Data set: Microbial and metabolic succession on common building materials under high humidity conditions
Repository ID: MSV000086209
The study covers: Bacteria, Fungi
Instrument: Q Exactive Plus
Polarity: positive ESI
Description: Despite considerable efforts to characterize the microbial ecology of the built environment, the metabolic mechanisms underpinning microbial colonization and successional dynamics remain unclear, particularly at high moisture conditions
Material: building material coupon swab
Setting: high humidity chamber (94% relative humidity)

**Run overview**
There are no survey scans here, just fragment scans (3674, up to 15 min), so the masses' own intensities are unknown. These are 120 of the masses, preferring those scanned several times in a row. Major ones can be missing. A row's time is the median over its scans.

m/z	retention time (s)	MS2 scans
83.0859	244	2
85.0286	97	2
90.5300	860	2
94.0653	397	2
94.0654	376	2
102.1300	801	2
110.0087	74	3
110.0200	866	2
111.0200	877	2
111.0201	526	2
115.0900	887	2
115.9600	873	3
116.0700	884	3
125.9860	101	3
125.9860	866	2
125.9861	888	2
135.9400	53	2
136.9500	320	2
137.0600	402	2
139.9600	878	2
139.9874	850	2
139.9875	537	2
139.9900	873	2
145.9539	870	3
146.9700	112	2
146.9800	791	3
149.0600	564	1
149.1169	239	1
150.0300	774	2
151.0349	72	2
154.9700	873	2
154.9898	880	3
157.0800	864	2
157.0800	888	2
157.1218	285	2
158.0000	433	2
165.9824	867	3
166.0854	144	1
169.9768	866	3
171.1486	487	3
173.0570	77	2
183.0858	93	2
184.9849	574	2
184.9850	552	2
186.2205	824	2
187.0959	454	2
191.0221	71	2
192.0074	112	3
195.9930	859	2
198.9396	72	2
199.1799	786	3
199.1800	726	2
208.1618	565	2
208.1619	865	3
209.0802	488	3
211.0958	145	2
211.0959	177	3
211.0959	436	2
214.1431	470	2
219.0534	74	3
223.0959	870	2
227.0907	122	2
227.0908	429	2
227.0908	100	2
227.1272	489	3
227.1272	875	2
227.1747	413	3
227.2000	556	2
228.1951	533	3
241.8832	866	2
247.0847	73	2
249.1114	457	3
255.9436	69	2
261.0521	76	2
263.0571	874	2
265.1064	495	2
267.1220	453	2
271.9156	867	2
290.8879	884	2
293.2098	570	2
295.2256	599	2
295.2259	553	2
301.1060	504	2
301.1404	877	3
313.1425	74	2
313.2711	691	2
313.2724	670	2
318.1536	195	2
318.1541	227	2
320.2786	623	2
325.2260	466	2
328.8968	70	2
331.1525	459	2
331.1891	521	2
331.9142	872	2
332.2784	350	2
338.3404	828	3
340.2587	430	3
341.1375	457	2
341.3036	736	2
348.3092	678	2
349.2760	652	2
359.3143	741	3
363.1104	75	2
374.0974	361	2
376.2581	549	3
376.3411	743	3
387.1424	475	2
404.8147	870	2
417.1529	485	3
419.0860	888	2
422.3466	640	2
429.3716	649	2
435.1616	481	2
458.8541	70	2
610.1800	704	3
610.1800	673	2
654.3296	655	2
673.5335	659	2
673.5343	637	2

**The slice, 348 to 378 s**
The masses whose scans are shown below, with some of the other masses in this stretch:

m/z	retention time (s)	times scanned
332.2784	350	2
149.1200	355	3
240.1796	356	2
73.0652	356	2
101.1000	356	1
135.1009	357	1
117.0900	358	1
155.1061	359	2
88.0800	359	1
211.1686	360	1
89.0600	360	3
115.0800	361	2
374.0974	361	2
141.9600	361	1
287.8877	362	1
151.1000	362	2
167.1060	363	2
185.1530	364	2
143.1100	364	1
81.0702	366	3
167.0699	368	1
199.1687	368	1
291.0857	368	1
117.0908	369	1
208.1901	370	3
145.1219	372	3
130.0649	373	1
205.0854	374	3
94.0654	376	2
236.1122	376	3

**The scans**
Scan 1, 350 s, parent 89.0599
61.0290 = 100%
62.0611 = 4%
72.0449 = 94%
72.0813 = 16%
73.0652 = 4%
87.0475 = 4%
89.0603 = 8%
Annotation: Ion formula C4H9O2+; adduct and structure open. This scan alone may not settle the call. Much of the strong signal is not assigned to this ion.

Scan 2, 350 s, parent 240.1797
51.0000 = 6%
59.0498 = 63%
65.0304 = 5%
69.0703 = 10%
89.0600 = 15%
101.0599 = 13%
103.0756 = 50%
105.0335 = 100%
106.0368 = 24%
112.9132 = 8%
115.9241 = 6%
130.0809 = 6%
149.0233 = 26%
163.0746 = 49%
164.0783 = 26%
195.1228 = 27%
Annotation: Ion formula C10H26NO5+; adduct and structure open.

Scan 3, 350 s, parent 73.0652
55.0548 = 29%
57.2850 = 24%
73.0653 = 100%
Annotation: Ion C4H9O+, likely [M+H]+ of C4H8O; structure open. This scan alone may not settle the call. Confidence 0.89.
Assigned peaks:
55.0548: C4H7+ (loss of H2O)
73.0653: C4H9O+ precursor
Structure candidates for C4H8O [M+H]+, most likely first:
0.29 Butanone, CCC(C)=O
0.08 2-methylpropanal, CC(C)C=O
0.06 3-Buten-1-ol, C=CCCO
0.05 Cyclobutanol, OC1CCC1
0.52 something else

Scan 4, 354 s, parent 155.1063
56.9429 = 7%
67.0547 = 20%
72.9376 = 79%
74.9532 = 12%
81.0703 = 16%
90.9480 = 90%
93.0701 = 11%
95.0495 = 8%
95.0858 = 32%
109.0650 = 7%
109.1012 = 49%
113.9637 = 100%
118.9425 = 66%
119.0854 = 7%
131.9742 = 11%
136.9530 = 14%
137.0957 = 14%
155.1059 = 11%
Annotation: Ion C9H15O2+, likely [M+H]+ of C9H14O2; structure open. Much of the strong signal is not assigned to this ion.

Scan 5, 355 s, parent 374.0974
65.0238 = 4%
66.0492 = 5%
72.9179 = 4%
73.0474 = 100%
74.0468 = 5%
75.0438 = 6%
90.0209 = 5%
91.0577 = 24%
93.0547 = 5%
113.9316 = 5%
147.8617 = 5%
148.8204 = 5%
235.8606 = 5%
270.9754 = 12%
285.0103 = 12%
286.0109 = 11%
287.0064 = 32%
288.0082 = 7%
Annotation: Reads as metal adduct ion. Confidence 0.53.

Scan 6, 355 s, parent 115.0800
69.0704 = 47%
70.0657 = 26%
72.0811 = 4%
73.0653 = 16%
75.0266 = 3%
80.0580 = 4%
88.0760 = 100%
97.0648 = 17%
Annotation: No annotation.

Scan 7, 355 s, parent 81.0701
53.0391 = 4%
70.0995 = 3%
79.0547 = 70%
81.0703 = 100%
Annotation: Ion formula probably C6H9+.

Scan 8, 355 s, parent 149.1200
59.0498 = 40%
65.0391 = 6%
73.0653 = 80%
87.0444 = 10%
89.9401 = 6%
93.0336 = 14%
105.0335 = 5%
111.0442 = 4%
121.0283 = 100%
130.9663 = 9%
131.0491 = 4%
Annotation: No annotation.

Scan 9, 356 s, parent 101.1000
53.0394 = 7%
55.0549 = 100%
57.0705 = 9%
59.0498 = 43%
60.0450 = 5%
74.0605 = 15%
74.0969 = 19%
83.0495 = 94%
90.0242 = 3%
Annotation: No annotation.

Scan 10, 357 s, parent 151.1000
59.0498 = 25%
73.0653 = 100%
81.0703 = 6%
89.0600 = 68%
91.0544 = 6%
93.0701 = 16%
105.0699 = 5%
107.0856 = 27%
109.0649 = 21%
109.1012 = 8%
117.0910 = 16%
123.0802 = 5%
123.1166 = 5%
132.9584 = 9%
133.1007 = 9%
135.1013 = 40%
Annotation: Small ions: 109.1012 C8H13+, 107.0856 C8H11+, 105.0699 C8H9+, 93.0701 C7H9+, 91.0544 C7H7+, 81.0703 C6H9+.

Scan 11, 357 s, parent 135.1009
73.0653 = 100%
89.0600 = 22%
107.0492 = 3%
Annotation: [M+H]+ of C6H14O3, probably 2-(2-Ethoxyethoxy)ethanol, CCOCCOCCO. Confidence 0.80. Likely class: Organooxygen compounds.
Assigned peaks:
73.0653: C4H9O+ (*CCOCC)
89.0600: C4H9O2+ (loss of C2H6O)
Structure candidates for C6H14O3 [M+H]+, most likely first:
0.80 2-(2-Ethoxyethoxy)ethanol, CCOCCOCCO
0.20 something else

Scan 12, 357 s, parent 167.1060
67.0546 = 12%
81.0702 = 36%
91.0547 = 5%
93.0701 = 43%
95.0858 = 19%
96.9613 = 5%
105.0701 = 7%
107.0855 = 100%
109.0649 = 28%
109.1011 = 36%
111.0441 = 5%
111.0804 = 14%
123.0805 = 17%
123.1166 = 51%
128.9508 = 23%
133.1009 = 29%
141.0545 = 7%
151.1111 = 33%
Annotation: Ion C10H15O2+, likely [M+H]+ of C10H14O2; structure open. Confidence 0.76.
Assigned peaks:
67.0546: C5H7+
81.0702: C6H9+ (loss of C4H6O2)
91.0547: C7H7+ (loss of C3H8O2)
93.0701: C7H9+ (loss of C3H6O2)
95.0858: C7H11+ (loss of C3H4O2)
105.0701: C8H9+ (loss of C2H6O2)
107.0855: C8H11+ (loss of C2H4O2)
109.0649: C7H9O+ (loss of C3H6O)
109.1011: C8H13+ (loss of C2H2O2)
111.0441: C6H7O2+ (loss of C4H8)
111.0804: C7H11O+ (loss of C3H4O)
123.0805: C8H11O+ (loss of C2H4O)
123.1166: C9H15+ (loss of CO2)
Structure candidates for C10H14O2 [M+H]+, most likely first:
0.07 Nepetalactone, CC1=COC(=O)C2C(C)CCC12
0.04 Wine lactone, CC1=CC2OC(=O)C(C)C2CC1
0.89 something else

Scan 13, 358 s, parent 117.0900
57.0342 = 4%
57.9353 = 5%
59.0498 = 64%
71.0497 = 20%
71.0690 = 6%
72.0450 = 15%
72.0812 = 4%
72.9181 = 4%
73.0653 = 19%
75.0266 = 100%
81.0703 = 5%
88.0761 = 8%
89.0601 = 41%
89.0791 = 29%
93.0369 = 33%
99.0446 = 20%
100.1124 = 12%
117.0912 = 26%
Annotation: Ion formula C6H13O2+; adduct and structure open. Much of the strong signal is not assigned to this ion.

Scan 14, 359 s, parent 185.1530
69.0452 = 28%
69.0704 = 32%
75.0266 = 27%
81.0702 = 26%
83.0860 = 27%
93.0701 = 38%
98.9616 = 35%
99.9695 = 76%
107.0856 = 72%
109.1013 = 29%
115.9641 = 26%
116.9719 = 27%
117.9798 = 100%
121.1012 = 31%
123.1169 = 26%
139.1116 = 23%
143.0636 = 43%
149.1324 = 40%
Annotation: Ion C11H21O2+, likely [M+H]+ of C11H20O2; structure open. Much of the strong signal is not assigned to this ion.

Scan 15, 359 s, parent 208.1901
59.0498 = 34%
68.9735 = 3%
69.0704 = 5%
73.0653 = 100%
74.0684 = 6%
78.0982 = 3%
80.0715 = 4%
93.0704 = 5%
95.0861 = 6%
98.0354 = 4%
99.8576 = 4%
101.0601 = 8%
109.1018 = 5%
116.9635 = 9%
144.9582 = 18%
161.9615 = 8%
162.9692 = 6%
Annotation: Ion C10H26NO3+, likely [M+NH4]+ of C10H22O3; structure open. Confidence 0.88.
Assigned peaks:
59.0498: C3H7O+
69.0704: C5H9+
73.0653: C4H9O+
93.0704: C7H9+
95.0861: C7H11+
101.0601: C5H9O2+
109.1018: C8H13+

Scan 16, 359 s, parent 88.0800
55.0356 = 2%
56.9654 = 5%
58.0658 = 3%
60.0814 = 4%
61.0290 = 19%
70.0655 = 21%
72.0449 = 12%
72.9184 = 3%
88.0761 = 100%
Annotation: No confident match or formula.

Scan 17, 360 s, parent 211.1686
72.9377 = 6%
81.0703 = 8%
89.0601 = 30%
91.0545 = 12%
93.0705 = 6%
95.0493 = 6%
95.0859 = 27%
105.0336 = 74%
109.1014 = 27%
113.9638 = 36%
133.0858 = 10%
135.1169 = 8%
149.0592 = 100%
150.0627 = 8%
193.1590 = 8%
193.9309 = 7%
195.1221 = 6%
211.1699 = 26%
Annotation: Ion C13H23O2+, likely [M+H]+ of C13H22O2; structure open.

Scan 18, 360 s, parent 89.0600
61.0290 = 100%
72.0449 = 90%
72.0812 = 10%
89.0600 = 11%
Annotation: Ion formula probably C4H9O2+. This scan alone may not settle the call.

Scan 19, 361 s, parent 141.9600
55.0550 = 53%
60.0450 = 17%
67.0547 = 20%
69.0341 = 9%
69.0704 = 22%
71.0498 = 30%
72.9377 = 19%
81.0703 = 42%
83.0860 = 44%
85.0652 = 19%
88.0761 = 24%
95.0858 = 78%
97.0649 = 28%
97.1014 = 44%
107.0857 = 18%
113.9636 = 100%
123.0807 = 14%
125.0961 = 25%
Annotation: No annotation.

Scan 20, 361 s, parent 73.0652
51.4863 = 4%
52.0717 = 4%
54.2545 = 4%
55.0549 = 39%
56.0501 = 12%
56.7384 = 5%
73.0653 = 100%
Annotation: Ion C4H9O+, likely [M+H]+ of C4H8O; structure open. This scan alone may not settle the call. Confidence 0.89.
Assigned peaks:
55.0549: C4H7+ (loss of H2O)
73.0653: C4H9O+ precursor
Structure candidates for C4H8O [M+H]+, most likely first:
0.26 2-methylpropanal, CC(C)C=O
0.14 Butanone, CCC(C)=O
0.13 Butanal, CCCC=O
0.47 something else

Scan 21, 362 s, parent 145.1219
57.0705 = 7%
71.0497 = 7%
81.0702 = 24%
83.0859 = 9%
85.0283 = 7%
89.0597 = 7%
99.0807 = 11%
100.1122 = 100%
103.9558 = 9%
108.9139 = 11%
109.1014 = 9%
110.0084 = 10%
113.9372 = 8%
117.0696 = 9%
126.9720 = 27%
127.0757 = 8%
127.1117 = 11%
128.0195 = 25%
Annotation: Ion C8H17O2+, likely [M+H]+ of C8H16O2; structure open. Much of the strong signal is not assigned to this ion.

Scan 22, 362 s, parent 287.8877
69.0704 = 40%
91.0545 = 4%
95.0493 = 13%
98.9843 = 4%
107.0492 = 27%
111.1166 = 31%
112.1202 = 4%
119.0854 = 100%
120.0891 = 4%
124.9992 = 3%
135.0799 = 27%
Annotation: Small ions: 69.0704 C5H9+.

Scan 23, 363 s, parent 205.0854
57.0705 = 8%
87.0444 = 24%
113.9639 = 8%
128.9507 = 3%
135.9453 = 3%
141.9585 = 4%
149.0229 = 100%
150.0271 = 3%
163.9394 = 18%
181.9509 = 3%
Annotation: [M+H-H2O]+ of C12H14O4; a weak lead is Monobutyl phthalate, CCCCOC(=O)c1ccccc1C(=O)O or something close to it. The call may need more than this one scan. Confidence 0.52.
Assigned peaks:
57.0705: C4H9+
87.0444: C4H7O2+
149.0229: C8H5O3+ (loss of C4H8)
Structure candidates for C12H14O4 [M+H-H2O]+, most likely first:
0.47 Monobutyl phthalate, CCCCOC(=O)c1ccccc1C(=O)O
0.53 something else

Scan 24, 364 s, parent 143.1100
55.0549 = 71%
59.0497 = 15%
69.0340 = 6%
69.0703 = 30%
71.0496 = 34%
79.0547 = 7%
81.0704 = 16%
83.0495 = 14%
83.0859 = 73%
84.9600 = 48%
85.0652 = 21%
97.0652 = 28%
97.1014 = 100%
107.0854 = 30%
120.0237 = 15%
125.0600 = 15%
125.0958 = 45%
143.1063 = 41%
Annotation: Unknown.

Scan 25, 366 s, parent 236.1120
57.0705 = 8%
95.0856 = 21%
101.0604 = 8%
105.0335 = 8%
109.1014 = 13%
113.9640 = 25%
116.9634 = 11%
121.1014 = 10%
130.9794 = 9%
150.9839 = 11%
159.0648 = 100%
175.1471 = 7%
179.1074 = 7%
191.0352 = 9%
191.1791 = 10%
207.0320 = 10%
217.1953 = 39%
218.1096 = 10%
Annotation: Tentatively triacetin, CC(=O)OCC(COC(C)=O)OC(C)=O (C9H14O6, [M+NH4]+). Confidence 0.52.
Assigned peaks:
57.0705: C4H9+
95.0856: C7H11+
101.0604: C5H9O2+
105.0335: C7H5O+
109.1014: C8H13+
159.0648: C7H11O4+ (loss of C2H7NO2)
Structure candidates for C9H14O6 [M+NH4]+, most likely first:
0.52 triacetin, CC(=O)OCC(COC(C)=O)OC(C)=O
0.15 1,1-diacetyloxypropan-2-yl acetate, CC(=O)OC(C)C(OC(C)=O)OC(C)=O
0.33 something else

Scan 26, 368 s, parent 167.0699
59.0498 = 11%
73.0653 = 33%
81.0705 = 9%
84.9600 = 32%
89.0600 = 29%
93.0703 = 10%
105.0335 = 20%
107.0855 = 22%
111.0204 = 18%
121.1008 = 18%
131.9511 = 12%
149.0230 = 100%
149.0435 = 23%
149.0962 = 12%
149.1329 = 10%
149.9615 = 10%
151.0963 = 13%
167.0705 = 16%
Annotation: Ion C9H11O3+, likely [M+H]+ of C9H10O3; structure open. Much of the strong signal is not assigned to this ion.

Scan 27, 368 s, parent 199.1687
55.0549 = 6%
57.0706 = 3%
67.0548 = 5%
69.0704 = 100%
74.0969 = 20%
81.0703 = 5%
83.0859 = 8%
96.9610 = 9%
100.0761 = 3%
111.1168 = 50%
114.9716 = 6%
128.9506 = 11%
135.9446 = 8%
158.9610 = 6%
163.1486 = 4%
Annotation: Ion C12H23O2+, likely [M+H]+ of C12H22O2; structure open. Confidence 0.90.
Assigned peaks:
55.0549: C4H7+
67.0548: C5H7+
69.0704: C5H9+
81.0703: C6H9+
83.0859: C6H11+
111.1168: C8H15+ (loss of C4H8O2)

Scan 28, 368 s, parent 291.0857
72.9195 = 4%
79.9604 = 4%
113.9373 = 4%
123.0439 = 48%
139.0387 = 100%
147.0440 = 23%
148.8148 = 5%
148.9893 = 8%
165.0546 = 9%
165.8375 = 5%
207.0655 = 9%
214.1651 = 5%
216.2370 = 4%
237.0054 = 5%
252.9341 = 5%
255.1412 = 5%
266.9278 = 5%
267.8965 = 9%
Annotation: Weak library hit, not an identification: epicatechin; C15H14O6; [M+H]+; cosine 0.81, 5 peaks. Tentative formulas, best first: C15H15O6+, score 0.67. The first would be C15H14O6 as [M+H]+. If C15H15O6+: assigned product ions: 207.0655 C11H11O4+, 165.0546 C9H9O3+, 147.0440 C9H7O2+, 139.0387 C7H7O3+, 123.0439 C7H7O2+.

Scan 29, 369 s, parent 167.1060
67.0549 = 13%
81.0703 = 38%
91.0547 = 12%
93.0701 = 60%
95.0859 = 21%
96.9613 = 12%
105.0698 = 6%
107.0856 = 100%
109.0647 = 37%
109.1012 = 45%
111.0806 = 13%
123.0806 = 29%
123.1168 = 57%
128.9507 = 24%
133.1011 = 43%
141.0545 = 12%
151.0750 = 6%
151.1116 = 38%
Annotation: Ion C10H15O2+, likely [M+H]+ of C10H14O2; structure open. Confidence 0.76.
Assigned peaks:
67.0549: C5H7+
81.0703: C6H9+ (loss of C4H6O2)
91.0547: C7H7+ (loss of C3H8O2)
93.0701: C7H9+ (loss of C3H6O2)
95.0859: C7H11+ (loss of C3H4O2)
105.0698: C8H9+ (loss of C2H6O2)
107.0856: C8H11+ (loss of C2H4O2)
109.0647: C7H9O+ (loss of C3H6O)
109.1012: C8H13+ (loss of C2H2O2)
111.0806: C7H11O+ (loss of C3H4O)
123.0806: C8H11O+ (loss of C2H4O)
123.1168: C9H15+ (loss of CO2)
151.0750: C9H11O2+ (loss of CH4)
Structure candidates for C10H14O2 [M+H]+, most likely first:
0.07 Nepetalactone, CC1=COC(=O)C2C(C)CCC12
0.04 Wine lactone, CC1=CC2OC(=O)C(C)C2CC1
0.89 something else

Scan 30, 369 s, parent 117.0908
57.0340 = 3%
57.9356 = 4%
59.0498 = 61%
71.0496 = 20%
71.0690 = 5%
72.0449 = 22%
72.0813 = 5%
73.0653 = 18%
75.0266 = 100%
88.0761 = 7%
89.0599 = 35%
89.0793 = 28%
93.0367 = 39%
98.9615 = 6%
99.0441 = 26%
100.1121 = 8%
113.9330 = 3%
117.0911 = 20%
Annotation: Ion formula C6H13O2+; adduct and structure open. Much of the strong signal is not assigned to this ion.

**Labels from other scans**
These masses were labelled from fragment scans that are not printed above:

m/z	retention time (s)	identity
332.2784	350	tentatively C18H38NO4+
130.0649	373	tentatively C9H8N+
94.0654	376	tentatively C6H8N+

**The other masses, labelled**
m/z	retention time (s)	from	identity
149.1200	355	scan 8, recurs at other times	no label (perhaps background, or a peak's tail)
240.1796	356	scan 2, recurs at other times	probably C10H26NO5+ (perhaps background, or a peak's tail)
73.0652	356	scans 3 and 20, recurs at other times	probably C4H8O [M+H]+ (perhaps background, or a peak's tail)
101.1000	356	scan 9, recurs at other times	no label (perhaps background, or a peak's tail)
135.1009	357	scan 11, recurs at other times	likely 2-(2-Ethoxyethoxy)ethanol, C6H14O3 [M+H]+, usually a lab contaminant (perhaps background, or a peak's tail)
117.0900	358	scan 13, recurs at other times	probably C6H13O2+ (the spectrum may be mixed) (perhaps background, or a peak's tail)
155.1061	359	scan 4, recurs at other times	probably C9H14O2 [M+H]+ (the spectrum may be mixed) (perhaps background, or a peak's tail)
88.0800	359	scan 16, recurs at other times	no label (perhaps background, or a peak's tail)
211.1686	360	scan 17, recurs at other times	probably C13H22O2 [M+H]+ (perhaps background, or a peak's tail)
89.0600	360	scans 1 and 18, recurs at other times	probably C4H9O2+ (the spectrum may be mixed) (perhaps background, or a peak's tail)
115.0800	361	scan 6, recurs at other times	no label (perhaps background, or a peak's tail)
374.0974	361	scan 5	probably a metal adduct ion
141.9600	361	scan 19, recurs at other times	no label (perhaps background, or a peak's tail)
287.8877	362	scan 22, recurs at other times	no label (perhaps background, or a peak's tail)
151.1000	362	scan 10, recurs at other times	no label (perhaps background, or a peak's tail)
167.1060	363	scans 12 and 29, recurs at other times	probably C10H14O2 [M+H]+ (perhaps background, or a peak's tail)
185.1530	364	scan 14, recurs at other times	probably C11H20O2 [M+H]+ (the spectrum may be mixed) (perhaps background, or a peak's tail)
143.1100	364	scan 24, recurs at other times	no label (perhaps background, or a peak's tail)
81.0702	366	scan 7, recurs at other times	tentatively C6H9+ (perhaps background, or a peak's tail)
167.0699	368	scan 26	probably C9H10O3 [M+H]+ (the spectrum may be mixed)
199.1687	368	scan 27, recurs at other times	probably C12H22O2 [M+H]+ (perhaps background, or a peak's tail)
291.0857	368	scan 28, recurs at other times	no label (perhaps background, or a peak's tail)
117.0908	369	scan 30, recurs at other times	probably C6H13O2+ (the spectrum may be mixed) (perhaps background, or a peak's tail)
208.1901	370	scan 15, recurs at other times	probably C10H22O3 [M+NH4]+ (perhaps background, or a peak's tail)
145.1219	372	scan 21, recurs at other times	probably C8H16O2 [M+H]+ (the spectrum may be mixed) (perhaps background, or a peak's tail)
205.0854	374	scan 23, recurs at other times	tentatively Monobutyl phthalate or an isomer, C12H14O4 [M+H-H2O]+, usually a lab contaminant (perhaps background, or a peak's tail)
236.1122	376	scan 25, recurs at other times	tentatively triacetin, C9H14O6 [M+NH4]+ (perhaps background, or a peak's tail)